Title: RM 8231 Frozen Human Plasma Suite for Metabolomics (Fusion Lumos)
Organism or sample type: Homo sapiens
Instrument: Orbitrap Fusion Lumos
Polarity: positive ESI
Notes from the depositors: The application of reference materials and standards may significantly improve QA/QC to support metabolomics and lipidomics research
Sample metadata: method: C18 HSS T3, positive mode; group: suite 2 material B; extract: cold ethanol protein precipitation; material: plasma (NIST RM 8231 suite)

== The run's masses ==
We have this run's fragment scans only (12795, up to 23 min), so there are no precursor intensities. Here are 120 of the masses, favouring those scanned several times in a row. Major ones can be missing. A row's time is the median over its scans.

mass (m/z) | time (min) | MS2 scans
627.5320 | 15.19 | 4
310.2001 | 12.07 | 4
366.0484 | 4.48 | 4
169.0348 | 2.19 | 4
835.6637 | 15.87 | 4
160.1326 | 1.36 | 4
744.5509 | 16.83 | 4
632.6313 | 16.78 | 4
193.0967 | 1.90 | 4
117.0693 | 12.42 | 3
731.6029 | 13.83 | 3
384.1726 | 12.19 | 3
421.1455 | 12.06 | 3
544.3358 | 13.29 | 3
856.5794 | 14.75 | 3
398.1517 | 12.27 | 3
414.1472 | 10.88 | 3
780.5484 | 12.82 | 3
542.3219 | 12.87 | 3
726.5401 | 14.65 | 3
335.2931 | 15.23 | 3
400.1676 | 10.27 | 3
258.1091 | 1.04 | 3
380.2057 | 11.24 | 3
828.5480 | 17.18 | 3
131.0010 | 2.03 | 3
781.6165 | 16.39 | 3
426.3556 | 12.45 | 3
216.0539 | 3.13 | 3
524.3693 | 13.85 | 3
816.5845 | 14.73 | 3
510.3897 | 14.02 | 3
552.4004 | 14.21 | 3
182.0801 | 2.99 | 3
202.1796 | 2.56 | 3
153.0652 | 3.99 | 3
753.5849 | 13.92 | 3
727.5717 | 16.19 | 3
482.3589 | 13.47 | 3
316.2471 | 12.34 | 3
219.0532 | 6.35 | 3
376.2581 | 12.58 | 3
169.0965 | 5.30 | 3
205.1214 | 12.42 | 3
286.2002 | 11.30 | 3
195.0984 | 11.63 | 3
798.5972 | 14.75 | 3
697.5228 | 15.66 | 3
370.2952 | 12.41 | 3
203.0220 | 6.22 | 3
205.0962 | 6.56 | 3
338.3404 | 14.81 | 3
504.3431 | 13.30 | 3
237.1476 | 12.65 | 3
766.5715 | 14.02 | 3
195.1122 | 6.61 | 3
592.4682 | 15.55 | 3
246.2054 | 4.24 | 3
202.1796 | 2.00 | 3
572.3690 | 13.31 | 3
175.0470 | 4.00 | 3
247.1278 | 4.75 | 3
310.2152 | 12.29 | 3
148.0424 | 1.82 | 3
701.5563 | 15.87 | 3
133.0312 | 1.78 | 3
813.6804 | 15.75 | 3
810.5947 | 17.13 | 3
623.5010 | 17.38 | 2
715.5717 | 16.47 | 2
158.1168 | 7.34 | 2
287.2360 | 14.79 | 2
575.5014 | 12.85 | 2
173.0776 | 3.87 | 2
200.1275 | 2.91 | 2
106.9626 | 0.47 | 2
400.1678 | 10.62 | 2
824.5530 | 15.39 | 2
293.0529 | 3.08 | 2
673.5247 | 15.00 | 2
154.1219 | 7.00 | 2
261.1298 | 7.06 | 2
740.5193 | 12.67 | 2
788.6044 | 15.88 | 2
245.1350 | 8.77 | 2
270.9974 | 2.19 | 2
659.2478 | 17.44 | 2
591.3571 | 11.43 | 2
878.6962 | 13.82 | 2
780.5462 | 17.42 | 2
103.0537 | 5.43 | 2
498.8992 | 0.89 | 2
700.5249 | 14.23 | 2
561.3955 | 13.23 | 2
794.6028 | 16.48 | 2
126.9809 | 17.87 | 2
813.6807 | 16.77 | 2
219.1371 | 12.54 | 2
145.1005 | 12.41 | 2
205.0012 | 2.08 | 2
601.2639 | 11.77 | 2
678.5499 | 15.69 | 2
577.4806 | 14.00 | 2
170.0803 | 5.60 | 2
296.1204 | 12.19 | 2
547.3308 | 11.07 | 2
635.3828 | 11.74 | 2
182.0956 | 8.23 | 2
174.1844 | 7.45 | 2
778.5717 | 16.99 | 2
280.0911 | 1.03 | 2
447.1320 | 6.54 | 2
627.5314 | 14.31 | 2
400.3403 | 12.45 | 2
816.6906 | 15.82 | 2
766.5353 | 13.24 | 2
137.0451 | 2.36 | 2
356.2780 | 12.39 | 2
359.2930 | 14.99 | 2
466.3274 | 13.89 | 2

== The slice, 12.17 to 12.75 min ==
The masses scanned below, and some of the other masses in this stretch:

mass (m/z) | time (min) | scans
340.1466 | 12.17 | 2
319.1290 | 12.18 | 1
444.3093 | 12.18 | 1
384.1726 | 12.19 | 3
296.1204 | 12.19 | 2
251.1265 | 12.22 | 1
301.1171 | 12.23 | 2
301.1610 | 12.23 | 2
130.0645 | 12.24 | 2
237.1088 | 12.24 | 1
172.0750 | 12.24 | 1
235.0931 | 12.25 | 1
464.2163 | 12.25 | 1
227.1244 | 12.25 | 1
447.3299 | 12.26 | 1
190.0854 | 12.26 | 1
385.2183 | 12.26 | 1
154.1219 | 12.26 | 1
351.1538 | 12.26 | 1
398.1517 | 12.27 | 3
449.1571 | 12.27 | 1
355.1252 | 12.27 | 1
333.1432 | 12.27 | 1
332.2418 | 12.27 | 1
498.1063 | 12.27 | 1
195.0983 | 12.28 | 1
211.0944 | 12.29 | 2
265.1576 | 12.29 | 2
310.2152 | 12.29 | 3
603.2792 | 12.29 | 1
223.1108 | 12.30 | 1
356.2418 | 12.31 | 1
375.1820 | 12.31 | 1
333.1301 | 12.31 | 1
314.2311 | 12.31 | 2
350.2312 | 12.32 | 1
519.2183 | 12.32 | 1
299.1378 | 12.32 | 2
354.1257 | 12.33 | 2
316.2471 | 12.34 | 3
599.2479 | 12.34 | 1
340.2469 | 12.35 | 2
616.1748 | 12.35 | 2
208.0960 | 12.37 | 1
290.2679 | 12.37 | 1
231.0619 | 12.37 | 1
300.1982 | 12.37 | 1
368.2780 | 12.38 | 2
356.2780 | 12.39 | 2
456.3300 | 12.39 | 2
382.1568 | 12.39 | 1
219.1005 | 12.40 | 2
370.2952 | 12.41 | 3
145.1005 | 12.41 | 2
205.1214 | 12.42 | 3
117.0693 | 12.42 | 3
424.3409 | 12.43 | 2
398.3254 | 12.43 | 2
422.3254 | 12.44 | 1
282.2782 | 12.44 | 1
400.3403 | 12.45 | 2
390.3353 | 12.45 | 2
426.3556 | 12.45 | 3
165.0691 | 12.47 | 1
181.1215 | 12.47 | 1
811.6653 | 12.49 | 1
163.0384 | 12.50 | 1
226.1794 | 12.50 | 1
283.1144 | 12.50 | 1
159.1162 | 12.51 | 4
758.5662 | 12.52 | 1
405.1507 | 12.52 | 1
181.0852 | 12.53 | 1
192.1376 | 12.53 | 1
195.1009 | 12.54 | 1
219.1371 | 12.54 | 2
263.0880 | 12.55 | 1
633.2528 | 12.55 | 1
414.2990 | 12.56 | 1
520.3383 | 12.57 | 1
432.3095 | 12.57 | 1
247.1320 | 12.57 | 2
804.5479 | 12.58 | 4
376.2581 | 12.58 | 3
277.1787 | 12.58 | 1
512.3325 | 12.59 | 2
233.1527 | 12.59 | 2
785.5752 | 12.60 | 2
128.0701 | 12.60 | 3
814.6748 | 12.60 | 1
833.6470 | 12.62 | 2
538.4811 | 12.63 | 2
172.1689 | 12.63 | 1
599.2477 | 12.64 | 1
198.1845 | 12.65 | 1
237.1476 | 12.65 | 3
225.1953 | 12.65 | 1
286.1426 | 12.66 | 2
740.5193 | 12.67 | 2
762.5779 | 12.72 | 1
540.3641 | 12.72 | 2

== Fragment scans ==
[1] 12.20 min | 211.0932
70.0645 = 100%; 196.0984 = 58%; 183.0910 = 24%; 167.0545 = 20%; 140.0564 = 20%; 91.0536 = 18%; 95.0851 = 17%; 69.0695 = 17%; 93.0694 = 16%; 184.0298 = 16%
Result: Low-mass fragments fit 95.0851 C7H11+, 70.0645 C4H8N+, 69.0695 C5H9+.

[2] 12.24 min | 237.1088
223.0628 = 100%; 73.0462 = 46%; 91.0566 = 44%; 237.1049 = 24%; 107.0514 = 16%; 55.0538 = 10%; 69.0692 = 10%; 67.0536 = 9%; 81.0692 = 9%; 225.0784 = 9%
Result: Reads as siloxane background ion. Estimated probability 0.95.

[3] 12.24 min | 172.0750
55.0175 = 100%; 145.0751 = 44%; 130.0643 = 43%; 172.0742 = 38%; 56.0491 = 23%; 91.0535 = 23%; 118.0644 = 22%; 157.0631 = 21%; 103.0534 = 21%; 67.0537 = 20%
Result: C11H10NO+; most likely C11H9NO as [M+H]+. No structure assigned. Estimated probability 0.76.
Assigned peaks: 55.0175 = C3H3O+ | 56.0491 = C3H6N+ | 67.0537 = C5H7+ | 91.0535 = C7H7+ (loss of C4H3NO) | 103.0534 = C8H7+ (loss of C3H3NO) | 118.0644 = C8H8N+ (loss of C3H2O) | 130.0643 = C9H8N+ (loss of C2H2O) | 172.0742 = precursor
Ranked candidates: Indole-3-propionic acid, O=C(O)CCc1c[nH]c2ccccc12 as [M+H-H2O]+ 0.08 | 1-indol-1-ylprop-2-en-1-one, C=CC(=O)n1ccc2ccccc21 as [M+H]+ 0.05 | 1-(1H-indol-3-yl)prop-2-en-1-one, C=CC(=O)c1c[nH]c2ccccc12 as [M+H]+ 0.05 | none of these 0.82

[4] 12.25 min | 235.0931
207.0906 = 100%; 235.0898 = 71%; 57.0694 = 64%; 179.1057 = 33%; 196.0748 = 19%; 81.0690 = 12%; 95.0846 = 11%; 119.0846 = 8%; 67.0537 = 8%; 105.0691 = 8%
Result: Low-mass fragments fit 119.0846 C9H11+, 105.0691 C8H9+, 95.0846 C7H11+, 81.0690 C6H9+, 67.0537 C5H7+, 57.0694 C4H9+.

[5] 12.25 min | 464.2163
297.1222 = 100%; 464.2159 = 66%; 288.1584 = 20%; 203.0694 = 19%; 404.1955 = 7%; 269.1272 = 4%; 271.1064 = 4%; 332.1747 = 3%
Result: C26H30N3O5+; most likely C26H29N3O5 as [M+H]+. No structure assigned.

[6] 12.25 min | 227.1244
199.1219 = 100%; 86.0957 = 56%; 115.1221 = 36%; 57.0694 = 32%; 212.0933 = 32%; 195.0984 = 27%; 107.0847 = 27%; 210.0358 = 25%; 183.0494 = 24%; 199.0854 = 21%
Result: Precursor loses CH4O to 195.0984. Low-mass fragments fit 115.1221 C6H15N2+, 86.0957 C5H12N+, 57.0694 C4H9+.

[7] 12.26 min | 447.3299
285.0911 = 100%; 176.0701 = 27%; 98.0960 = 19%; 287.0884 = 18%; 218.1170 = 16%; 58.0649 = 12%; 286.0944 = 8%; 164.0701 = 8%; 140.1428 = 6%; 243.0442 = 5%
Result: Low-mass fragments fit 140.1428 C9H18N+, 98.0960 C6H12N+, 58.0649 C3H8N+.

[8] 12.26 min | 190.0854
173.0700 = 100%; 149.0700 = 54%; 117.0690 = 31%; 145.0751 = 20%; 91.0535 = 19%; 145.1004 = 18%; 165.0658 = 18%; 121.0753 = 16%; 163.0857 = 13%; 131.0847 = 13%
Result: Ion formula probably C11H12NO2+. Some main peaks are unassigned, so the spectrum may be mixed.

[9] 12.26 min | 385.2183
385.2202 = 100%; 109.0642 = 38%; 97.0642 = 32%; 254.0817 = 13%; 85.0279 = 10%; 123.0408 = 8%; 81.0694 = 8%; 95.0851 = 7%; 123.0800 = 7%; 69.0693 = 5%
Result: Low-mass fragments fit 123.0800 C8H11O+, 109.0642 C7H9O+, 97.0642 C6H9O+, 95.0851 C7H11+, 85.0279 C4H5O2+, 81.0694 C6H9+, 69.0693 C5H9+.

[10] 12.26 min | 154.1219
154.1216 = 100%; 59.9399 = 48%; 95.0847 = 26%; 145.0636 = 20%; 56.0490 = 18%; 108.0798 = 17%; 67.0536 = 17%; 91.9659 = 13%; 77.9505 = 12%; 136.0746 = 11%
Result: C9H16NO+; most likely C9H15NO as [M+H]+. No structure assigned. Estimated probability 0.73.
Assigned peaks: 56.0490 = C3H6N+ (loss of C6H10O) | 67.0536 = C5H7+ (loss of C4H9NO) | 95.0847 = C7H11+ (loss of C2H5NO) | 108.0798 = C7H10N+ (loss of C2H6O) | 154.1216 = precursor
Ranked candidates: gabapentin, NCC1(CC(=O)O)CCCCC1 as [M+H-H2O]+ 0.09 | Gabapentin-lactam, O=C1CC2(CCCCC2)CN1 as [M+H]+ 0.06 | none of these 0.85

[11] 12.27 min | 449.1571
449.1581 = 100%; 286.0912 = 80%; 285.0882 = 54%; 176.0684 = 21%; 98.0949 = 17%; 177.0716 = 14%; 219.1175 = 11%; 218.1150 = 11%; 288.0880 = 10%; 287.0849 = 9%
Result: Ion formula C23H28Cl2N3O2+; adduct and structure open. What was isolated is the M+1 isotope of that ion.

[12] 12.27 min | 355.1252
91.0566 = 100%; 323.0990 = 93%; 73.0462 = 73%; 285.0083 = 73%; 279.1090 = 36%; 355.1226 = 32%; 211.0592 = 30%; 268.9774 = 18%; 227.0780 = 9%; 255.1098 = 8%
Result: Ion formula probably C17H20N2NaO5+. This ion alone may not settle the call. Some main peaks are unassigned, so the spectrum may be mixed.

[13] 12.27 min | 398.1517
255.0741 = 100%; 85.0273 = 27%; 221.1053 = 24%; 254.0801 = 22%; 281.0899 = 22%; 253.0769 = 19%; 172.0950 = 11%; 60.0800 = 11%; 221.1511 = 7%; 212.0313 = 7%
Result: [M+H]+ of C21H23N3O3S; best candidate, uncertain: O=C(O)COCCN1CCN(C2=Nc3ccccc3Sc3ccccc32)CC1. Estimated probability 0.62. Class: Benzothiazepines.
Assigned peaks: 60.0800 = C3H10N+ | 85.0273 = C4H5O2+ | 172.0950 = C8H14NO3+ | 221.1053 = C15H13N2+ | 253.0769 = C15H13N2S+ | 254.0801 = C15H12NO3+ | 255.0741 = C14H11N2O3+ | 281.0899 = C16H13N2O3+
Ranked candidates for C21H23N3O3S [M+H]+: O=C(O)COCCN1CCN(C2=Nc3ccccc3Sc3ccccc32)CC1 0.62 | none of these 0.38

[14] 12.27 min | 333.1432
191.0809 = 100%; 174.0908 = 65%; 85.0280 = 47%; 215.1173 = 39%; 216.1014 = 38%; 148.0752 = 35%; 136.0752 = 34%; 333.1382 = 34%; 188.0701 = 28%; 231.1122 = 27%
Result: C17H21N2O5+; most likely C17H20N2O5 as [M+H]+. No structure assigned. Estimated probability 0.87.
Assigned peaks: 85.0280 = C4H5O2+ | 136.0752 = C8H10NO+ | 148.0752 = C9H10NO+ | 174.0908 = C11H12NO+ | 188.0701 = C11H10NO2+ | 191.0809 = C10H11N2O2+ | 333.1382 = precursor

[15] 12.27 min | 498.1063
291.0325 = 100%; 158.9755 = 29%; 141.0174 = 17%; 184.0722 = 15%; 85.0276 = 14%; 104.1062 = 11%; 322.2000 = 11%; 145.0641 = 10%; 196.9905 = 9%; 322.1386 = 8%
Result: Low-mass fragments fit 141.0174 C6H5O4+, 104.1062 C5H14NO+, 85.0276 C4H5O2+.

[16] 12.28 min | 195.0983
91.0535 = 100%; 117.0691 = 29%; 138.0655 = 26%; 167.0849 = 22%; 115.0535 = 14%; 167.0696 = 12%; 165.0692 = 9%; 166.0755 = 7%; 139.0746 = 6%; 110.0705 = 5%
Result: Ion formula probably C9H16NaO3+. May be an in-source fragment. Estimated probability 0.75.
Assigned peaks: 91.0535 = C7H7+ | 117.0691 = C9H9+ | 139.0746 = C8H11O2+

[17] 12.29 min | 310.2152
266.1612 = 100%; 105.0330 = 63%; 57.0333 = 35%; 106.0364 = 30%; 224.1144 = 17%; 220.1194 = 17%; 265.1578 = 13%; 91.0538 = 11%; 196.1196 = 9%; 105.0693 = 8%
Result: Ion formula C21H28NO+; adduct and structure open. Some main peaks are unassigned, so the spectrum may be mixed.

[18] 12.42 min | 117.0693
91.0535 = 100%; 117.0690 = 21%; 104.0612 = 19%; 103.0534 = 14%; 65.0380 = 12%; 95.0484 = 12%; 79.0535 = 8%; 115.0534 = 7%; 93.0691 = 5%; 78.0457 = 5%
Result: Ion formula C9H9+; adduct and structure open. Estimated probability 1.00.
Assigned peaks: 65.0380 = C5H5+ (loss of C4H4) | 79.0535 = C6H7+ (loss of C3H2) | 91.0535 = C7H7+ (loss of C2H2) | 103.0534 = C8H7+ (loss of CH2) | 104.0612 = C8H8+• | 117.0690 = precursor

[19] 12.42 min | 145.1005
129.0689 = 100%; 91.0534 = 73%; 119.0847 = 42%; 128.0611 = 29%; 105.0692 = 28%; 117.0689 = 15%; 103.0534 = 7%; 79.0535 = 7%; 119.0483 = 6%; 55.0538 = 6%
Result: Ion formula C11H13+; adduct and structure open. Estimated probability 1.00.
Assigned peaks: 55.0538 = C4H7+ (loss of C7H6) | 79.0535 = C6H7+ (loss of C5H6) | 91.0534 = C7H7+ (loss of C4H6) | 103.0534 = C8H7+ (loss of C3H6) | 105.0692 = C8H9+ (loss of C3H4) | 117.0689 = C9H9+ (loss of C2H4) | 119.0847 = C9H11+ (loss of C2H2) | 129.0689 = C10H9+ (loss of CH4)

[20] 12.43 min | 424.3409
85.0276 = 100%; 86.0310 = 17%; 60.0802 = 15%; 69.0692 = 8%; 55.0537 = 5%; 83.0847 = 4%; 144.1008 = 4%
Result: Ion formula C25H46NO4+; adduct and structure open. Estimated probability 1.00. Class: Fatty Acyls.
Assigned peaks: 55.0537 = C4H7+ | 60.0802 = C3H10N+ | 69.0692 = C5H9+ | 83.0847 = C6H11+ | 85.0276 = C4H5O2+

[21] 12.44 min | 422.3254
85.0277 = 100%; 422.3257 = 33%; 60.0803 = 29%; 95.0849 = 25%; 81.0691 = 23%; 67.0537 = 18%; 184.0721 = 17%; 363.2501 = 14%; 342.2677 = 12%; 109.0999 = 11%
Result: Level 3: CAR 18:3 | C25H43NO4 | [M+H]+.
Assigned peaks: 60.0803 = C3H10N+ | 67.0537 = C5H7+ | 81.0691 = C6H9+ | 85.0277 = C4H5O2+ | 95.0849 = C7H11+ | 109.0999 = C8H13+ | 363.2501 = C22H35O4+ (loss of C3H9N) | 422.3257 = precursor

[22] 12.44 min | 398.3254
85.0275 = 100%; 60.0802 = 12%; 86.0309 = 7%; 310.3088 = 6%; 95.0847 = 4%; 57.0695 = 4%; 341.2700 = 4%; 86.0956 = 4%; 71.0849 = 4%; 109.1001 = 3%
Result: Ion formula C23H44NO4+; adduct and structure open. Estimated probability 1.00. Class: Fatty Acyls.
Assigned peaks: 57.0695 = C4H9+ | 60.0802 = C3H10N+ | 85.0275 = C4H5O2+ | 95.0847 = C7H11+ | 310.3088 = C20H40NO+ (loss of C3H4O3)

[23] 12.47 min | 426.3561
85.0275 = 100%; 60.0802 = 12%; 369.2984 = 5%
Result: Ion formula C25H48NO4+; adduct and structure open. Estimated probability 1.00. Class: Fatty Acyls.
Assigned peaks: 60.0802 = C3H10N+ | 85.0275 = C4H5O2+ | 369.2984 = C22H41O4+ (loss of C3H7N)

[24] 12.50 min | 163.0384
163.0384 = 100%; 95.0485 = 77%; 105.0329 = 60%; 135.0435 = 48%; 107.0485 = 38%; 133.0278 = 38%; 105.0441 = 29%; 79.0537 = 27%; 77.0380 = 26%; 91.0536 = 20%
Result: Ion formula C9H7O3+; adduct and structure open. Estimated probability 1.00.
Assigned peaks: 77.0380 = C6H5+ (loss of C3H2O3) | 79.0537 = C6H7+ (loss of C3O3) | 91.0536 = C7H7+ (loss of C2O3) | 105.0329 = C7H5O+ (loss of C2H2O2) | 107.0485 = C7H7O+ (loss of C2O2) | 133.0278 = C8H5O2+ (loss of CH2O) | 135.0435 = C8H7O2+ (loss of CO) | 163.0384 = precursor

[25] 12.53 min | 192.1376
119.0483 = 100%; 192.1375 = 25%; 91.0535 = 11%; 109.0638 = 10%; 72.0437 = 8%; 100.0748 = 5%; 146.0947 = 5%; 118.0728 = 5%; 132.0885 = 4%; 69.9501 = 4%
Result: Ion formula C12H18NO+; adduct and structure open. Estimated probability 1.00. Class: Benzene and substituted derivatives.
Assigned peaks: 72.0437 = C3H6NO+ | 91.0535 = C7H7+ | 100.0748 = C5H10NO+ (loss of C7H8) | 109.0638 = C7H9O+ (loss of C5H9N) | 119.0483 = C8H7O+ (loss of C4H11N) | 146.0947 = C10H12N+ (loss of C2H6O) | 192.1375 = precursor

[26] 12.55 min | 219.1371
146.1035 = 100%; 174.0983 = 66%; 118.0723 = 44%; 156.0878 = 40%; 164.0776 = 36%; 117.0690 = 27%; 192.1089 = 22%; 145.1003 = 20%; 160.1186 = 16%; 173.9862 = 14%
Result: Ion formula C14H19O2+; adduct and structure open. A better scan would help confirm this. Some main peaks are unassigned, so the spectrum may be mixed.

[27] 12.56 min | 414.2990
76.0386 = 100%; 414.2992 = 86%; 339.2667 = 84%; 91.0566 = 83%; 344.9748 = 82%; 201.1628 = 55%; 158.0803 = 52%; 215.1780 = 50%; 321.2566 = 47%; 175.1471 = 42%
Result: Ion formula C26H40NO3+; adduct and structure open. Estimated probability 1.00. Class: Steroids and steroid derivatives.
Assigned peaks: 76.0386 = C2H6NO2+ | 158.0803 = C7H12NO3+ | 175.1471 = C13H19+ | 201.1628 = C15H21+ | 215.1780 = C16H23+ | 339.2667 = C24H35O+ (loss of C2H5NO2) | 414.2992 = precursor

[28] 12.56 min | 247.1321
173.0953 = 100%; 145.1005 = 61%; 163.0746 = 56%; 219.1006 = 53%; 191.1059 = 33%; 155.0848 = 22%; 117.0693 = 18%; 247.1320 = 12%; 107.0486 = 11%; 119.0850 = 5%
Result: Ion formula C15H19O3+; adduct and structure open. Estimated probability 1.00.
Assigned peaks: 107.0486 = C7H7O+ | 117.0693 = C9H9+ | 119.0850 = C9H11+ | 145.1005 = C11H13+ | 155.0848 = C12H11+ (loss of C3H8O3) | 163.0746 = C10H11O2+ (loss of C5H8O) | 173.0953 = C12H13O+ (loss of C3H6O2) | 191.1059 = C12H15O2+ (loss of C3H4O) | 219.1006 = C13H15O3+ (loss of C2H4) | 247.1320 = precursor

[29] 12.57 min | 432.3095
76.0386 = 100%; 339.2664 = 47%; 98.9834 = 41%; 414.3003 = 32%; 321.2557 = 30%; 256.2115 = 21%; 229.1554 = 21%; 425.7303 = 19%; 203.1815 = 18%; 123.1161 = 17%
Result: Ion formula C26H42NO4+; adduct and structure open. Estimated probability 0.98.
Assigned peaks: 76.0386 = C2H6NO2+ | 123.1161 = C9H15+ | 321.2557 = C24H33+ | 339.2664 = C24H35O+ (loss of C2H7NO3)

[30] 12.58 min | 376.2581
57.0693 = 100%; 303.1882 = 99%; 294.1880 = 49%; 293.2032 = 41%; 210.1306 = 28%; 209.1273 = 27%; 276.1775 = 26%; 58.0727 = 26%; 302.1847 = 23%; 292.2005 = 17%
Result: [M+H]+ of C21H33N3O3; best candidate, uncertain: CC(C)(C)C(=O)Nc1cc(NC(=O)C(C)(C)C)cc(NC(=O)C(C)(C)C)c1.

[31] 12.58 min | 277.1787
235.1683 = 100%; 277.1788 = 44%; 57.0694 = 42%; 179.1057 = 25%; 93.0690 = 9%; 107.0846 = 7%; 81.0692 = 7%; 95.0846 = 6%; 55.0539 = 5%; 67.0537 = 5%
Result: Ion formula C17H25O3+; adduct and structure open. Estimated probability 1.00.
Assigned peaks: 55.0539 = C4H7+ | 57.0694 = C4H9+ | 67.0537 = C5H7+ | 81.0692 = C6H9+ | 93.0690 = C7H9+ | 95.0846 = C7H11+ | 107.0846 = C8H11+ | 179.1057 = C11H15O2+ (loss of C6H10O) | 235.1683 = C15H23O2+ (loss of C2H2O) | 277.1788 = precursor

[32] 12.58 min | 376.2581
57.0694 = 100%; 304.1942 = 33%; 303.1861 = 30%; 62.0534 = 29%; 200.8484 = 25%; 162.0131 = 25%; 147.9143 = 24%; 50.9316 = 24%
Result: Ion formula probably C21H34N3O3+. Some main peaks are unassigned, so the spectrum may be mixed.

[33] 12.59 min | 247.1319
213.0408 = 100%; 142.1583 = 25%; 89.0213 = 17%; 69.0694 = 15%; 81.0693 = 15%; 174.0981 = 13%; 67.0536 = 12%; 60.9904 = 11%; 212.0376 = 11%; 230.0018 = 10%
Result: Ion formula C15H19O3+; adduct and structure open. A better scan would help confirm this. Some main peaks are unassigned, so the spectrum may be mixed.

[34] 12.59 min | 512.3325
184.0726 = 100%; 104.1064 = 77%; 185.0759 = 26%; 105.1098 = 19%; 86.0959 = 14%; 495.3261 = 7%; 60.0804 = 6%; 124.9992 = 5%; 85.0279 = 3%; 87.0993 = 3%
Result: Tentatively the lipid LPC 16:0;O (C24H50NO8P, [M+H]+). Estimated probability 0.98.
Assigned peaks: 60.0804 = C3H10N+ | 86.0959 = C5H12N+ | 104.1064 = C5H14NO+ | 124.9992 = C2H6O4P+ | 184.0726 = C5H15NO4P+

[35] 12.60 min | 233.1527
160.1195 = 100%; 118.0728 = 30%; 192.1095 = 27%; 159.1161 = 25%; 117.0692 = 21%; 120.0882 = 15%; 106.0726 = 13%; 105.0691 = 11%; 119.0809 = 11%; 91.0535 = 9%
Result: Ion formula C15H21O2+; adduct and structure open. Some main peaks are unassigned, so the spectrum may be mixed.

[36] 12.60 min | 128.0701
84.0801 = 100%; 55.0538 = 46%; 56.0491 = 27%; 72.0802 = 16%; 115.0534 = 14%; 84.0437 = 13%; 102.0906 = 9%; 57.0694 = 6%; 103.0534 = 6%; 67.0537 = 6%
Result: Ion formula C6H10NO2+; adduct and structure open. Estimated probability 0.99.
Assigned peaks: 55.0538 = C4H7+ (loss of C2H3NO2) | 56.0491 = C3H6N+ (loss of C3H4O2) | 57.0694 = C4H9+ (loss of C2HNO2) | 67.0537 = C5H7+ (loss of CH3NO2) | 72.0802 = C4H10N+ (loss of C2O2) | 84.0437 = C4H6NO+ (loss of C2H4O) | 84.0801 = C5H10N+ (loss of CO2)

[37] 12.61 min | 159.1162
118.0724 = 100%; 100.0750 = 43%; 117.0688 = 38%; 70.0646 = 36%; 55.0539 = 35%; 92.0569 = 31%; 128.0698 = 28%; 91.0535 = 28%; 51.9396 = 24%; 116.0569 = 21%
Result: Precursor loses C3H6 to 117.0688, C5H8 to 91.0535. Low-mass fragments fit 117.0688 C9H9+, 91.0535 C7H7+, 55.0539 C4H7+.

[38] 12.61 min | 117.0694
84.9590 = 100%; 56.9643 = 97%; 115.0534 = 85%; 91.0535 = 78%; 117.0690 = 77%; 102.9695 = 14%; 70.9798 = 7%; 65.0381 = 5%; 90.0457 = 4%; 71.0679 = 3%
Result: Ion formula C9H9+; adduct and structure open. A better scan would help confirm this.

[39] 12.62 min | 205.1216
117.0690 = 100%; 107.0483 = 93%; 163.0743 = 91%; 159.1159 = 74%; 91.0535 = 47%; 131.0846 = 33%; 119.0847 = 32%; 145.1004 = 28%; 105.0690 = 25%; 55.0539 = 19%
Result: 2-Hydroxyibuprofen, CC(C(=O)O)c1ccc(CC(C)(C)O)cc1; C13H18O3, [M+H-H2O]+. No standard was run. Estimated probability 0.91. Class: Phenylpropanoic acids.
Assigned peaks: 55.0539 = C4H7+ | 91.0535 = C7H7+ benzyl/tropylium | 105.0690 = C8H9+ | 107.0483 = C7H7O+ (loss of C6H10O) | 117.0690 = C9H9+ (loss of C4H8O2) | 119.0847 = C9H11+ (loss of C4H6O2) | 131.0846 = C10H11+ (loss of C3H6O2) | 145.1004 = C11H13+ (loss of C2H4O2) | 159.1159 = C12H15+ (loss of CH2O2) | 163.0743 = C10H11O2+ (loss of C3H6)
Ranked candidates for C13H18O3 [M+H-H2O]+: 2-Hydroxyibuprofen, CC(C(=O)O)c1ccc(CC(C)(C)O)cc1 0.91 | none of these 0.09

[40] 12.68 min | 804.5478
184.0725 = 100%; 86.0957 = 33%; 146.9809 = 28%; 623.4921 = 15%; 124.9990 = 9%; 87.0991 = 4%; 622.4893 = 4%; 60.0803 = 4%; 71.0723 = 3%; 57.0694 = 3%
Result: Ion formula probably C44H80NNaO8P+. Estimated probability 0.88. Class: Glycerophospholipids.
Assigned peaks: 86.0957 = C5H12N+ | 146.9809 = C2H5NaO4P+

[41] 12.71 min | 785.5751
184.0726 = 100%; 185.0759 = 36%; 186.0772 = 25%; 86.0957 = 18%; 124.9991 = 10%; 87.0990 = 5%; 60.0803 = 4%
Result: Ion formula probably C41H83N2NaO8P+. This ion alone may not settle the call. Estimated probability 0.64.
Assigned peaks: 60.0803 = C3H10N+ | 86.0957 = C5H12N+

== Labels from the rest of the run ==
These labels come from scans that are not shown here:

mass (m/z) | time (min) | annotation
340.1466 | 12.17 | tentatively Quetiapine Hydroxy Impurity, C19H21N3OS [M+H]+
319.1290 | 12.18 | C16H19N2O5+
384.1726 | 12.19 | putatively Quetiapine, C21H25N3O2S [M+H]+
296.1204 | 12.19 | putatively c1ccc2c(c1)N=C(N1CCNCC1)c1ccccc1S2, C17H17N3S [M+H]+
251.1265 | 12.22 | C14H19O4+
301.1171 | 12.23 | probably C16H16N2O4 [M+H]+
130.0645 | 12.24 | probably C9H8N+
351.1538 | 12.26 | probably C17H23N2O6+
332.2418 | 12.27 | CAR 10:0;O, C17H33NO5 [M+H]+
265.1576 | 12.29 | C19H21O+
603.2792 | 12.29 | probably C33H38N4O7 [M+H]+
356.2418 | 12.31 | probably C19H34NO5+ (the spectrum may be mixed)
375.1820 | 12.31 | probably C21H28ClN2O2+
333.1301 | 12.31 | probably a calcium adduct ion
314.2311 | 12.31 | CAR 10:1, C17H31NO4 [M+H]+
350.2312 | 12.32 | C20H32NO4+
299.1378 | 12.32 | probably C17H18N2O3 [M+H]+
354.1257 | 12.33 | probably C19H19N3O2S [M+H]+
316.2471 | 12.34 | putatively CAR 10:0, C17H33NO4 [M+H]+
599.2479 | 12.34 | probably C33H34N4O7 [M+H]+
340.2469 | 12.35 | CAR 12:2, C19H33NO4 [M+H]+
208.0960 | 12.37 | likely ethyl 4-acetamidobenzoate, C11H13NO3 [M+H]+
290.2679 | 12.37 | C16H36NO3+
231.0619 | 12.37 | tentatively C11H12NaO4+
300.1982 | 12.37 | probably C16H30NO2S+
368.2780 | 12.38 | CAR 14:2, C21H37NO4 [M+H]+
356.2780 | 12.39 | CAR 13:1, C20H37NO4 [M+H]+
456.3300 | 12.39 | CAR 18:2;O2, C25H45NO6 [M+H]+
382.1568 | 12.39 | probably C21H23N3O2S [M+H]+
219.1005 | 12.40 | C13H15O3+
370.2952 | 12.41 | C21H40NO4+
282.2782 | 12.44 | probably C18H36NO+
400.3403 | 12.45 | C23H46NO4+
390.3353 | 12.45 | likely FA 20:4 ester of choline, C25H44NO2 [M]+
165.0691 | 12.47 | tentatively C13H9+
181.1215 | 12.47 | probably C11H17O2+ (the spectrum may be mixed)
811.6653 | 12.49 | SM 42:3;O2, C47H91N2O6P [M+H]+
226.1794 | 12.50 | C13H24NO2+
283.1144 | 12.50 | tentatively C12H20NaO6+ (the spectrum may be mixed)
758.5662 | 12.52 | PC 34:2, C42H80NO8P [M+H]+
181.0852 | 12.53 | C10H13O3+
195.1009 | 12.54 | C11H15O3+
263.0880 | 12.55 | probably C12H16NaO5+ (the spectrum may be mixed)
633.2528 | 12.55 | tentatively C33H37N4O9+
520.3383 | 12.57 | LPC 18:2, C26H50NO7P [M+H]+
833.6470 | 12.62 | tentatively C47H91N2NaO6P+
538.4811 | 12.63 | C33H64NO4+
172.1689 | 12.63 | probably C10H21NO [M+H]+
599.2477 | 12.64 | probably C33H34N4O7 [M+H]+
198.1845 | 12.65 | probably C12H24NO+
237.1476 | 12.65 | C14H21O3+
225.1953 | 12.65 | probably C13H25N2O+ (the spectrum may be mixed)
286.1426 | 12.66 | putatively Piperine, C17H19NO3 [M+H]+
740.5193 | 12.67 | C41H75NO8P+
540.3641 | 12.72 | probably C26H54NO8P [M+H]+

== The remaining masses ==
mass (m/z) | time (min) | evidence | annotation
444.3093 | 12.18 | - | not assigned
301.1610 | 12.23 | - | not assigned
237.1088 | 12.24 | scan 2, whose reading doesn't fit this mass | not assigned
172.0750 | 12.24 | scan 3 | probably C11H9NO [M+H]+
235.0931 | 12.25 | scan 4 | not assigned
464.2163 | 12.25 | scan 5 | probably C26H29N3O5 [M+H]+
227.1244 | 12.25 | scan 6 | not assigned
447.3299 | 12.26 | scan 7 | not assigned
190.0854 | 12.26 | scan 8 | tentatively C11H12NO2+ (the spectrum may be mixed)
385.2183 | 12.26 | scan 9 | not assigned
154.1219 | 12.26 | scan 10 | probably C9H15NO [M+H]+
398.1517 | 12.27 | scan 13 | tentatively O=C(O)COCCN1CCN(C2=Nc3ccccc3Sc3ccccc32)CC1, C21H23N3O3S [M+H]+
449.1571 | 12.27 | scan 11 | perhaps an isotope peak of C23H28Cl2N3O2+
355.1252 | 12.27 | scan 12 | tentatively C17H20N2NaO5+ (the spectrum may be mixed)
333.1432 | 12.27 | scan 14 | probably C17H20N2O5 [M+H]+
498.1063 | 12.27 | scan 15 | not assigned
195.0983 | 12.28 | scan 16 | tentatively C9H16NaO3+
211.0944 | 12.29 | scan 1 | not assigned
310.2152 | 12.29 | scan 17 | probably C21H28NO+ (the spectrum may be mixed)
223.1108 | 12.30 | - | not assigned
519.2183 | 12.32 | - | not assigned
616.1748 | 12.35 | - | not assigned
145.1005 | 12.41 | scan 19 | C11H13+
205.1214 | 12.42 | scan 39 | 2-Hydroxyibuprofen, C13H18O3 [M+H-H2O]+
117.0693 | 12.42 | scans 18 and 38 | C9H9+
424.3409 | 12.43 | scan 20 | C25H46NO4+
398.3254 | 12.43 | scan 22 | C23H44NO4+
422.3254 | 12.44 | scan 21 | CAR 18:3, C25H43NO4 [M+H]+
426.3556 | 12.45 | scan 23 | C25H48NO4+
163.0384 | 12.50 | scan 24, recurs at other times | C9H7O3+ (perhaps background, or a peak's tail)
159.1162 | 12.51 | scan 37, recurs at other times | not assigned (perhaps background, or a peak's tail)
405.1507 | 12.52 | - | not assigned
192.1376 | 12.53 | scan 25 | C12H18NO+
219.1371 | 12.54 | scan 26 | probably C14H19O2+ (the spectrum may be mixed)
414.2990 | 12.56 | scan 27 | C26H40NO3+
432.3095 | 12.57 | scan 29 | C26H42NO4+
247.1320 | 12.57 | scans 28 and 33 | C15H19O3+
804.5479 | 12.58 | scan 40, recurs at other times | tentatively C44H80NNaO8P+ (perhaps background, or a peak's tail)
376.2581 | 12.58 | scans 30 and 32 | tentatively CC(C)(C)C(=O)Nc1cc(NC(=O)C(C)(C)C)cc(NC(=O)C(C)(C)C)c1, C21H33N3O3 [M+H]+, usually a lab contaminant
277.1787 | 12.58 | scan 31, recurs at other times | C17H25O3+ (perhaps background, or a peak's tail)
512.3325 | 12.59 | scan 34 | tentatively LPC 16:0;O, C24H50NO8P [M+H]+
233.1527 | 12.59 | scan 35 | probably C15H21O2+ (the spectrum may be mixed)
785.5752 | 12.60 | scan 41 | tentatively C41H83N2NaO8P+
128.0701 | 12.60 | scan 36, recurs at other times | C6H10NO2+ (perhaps background, or a peak's tail)
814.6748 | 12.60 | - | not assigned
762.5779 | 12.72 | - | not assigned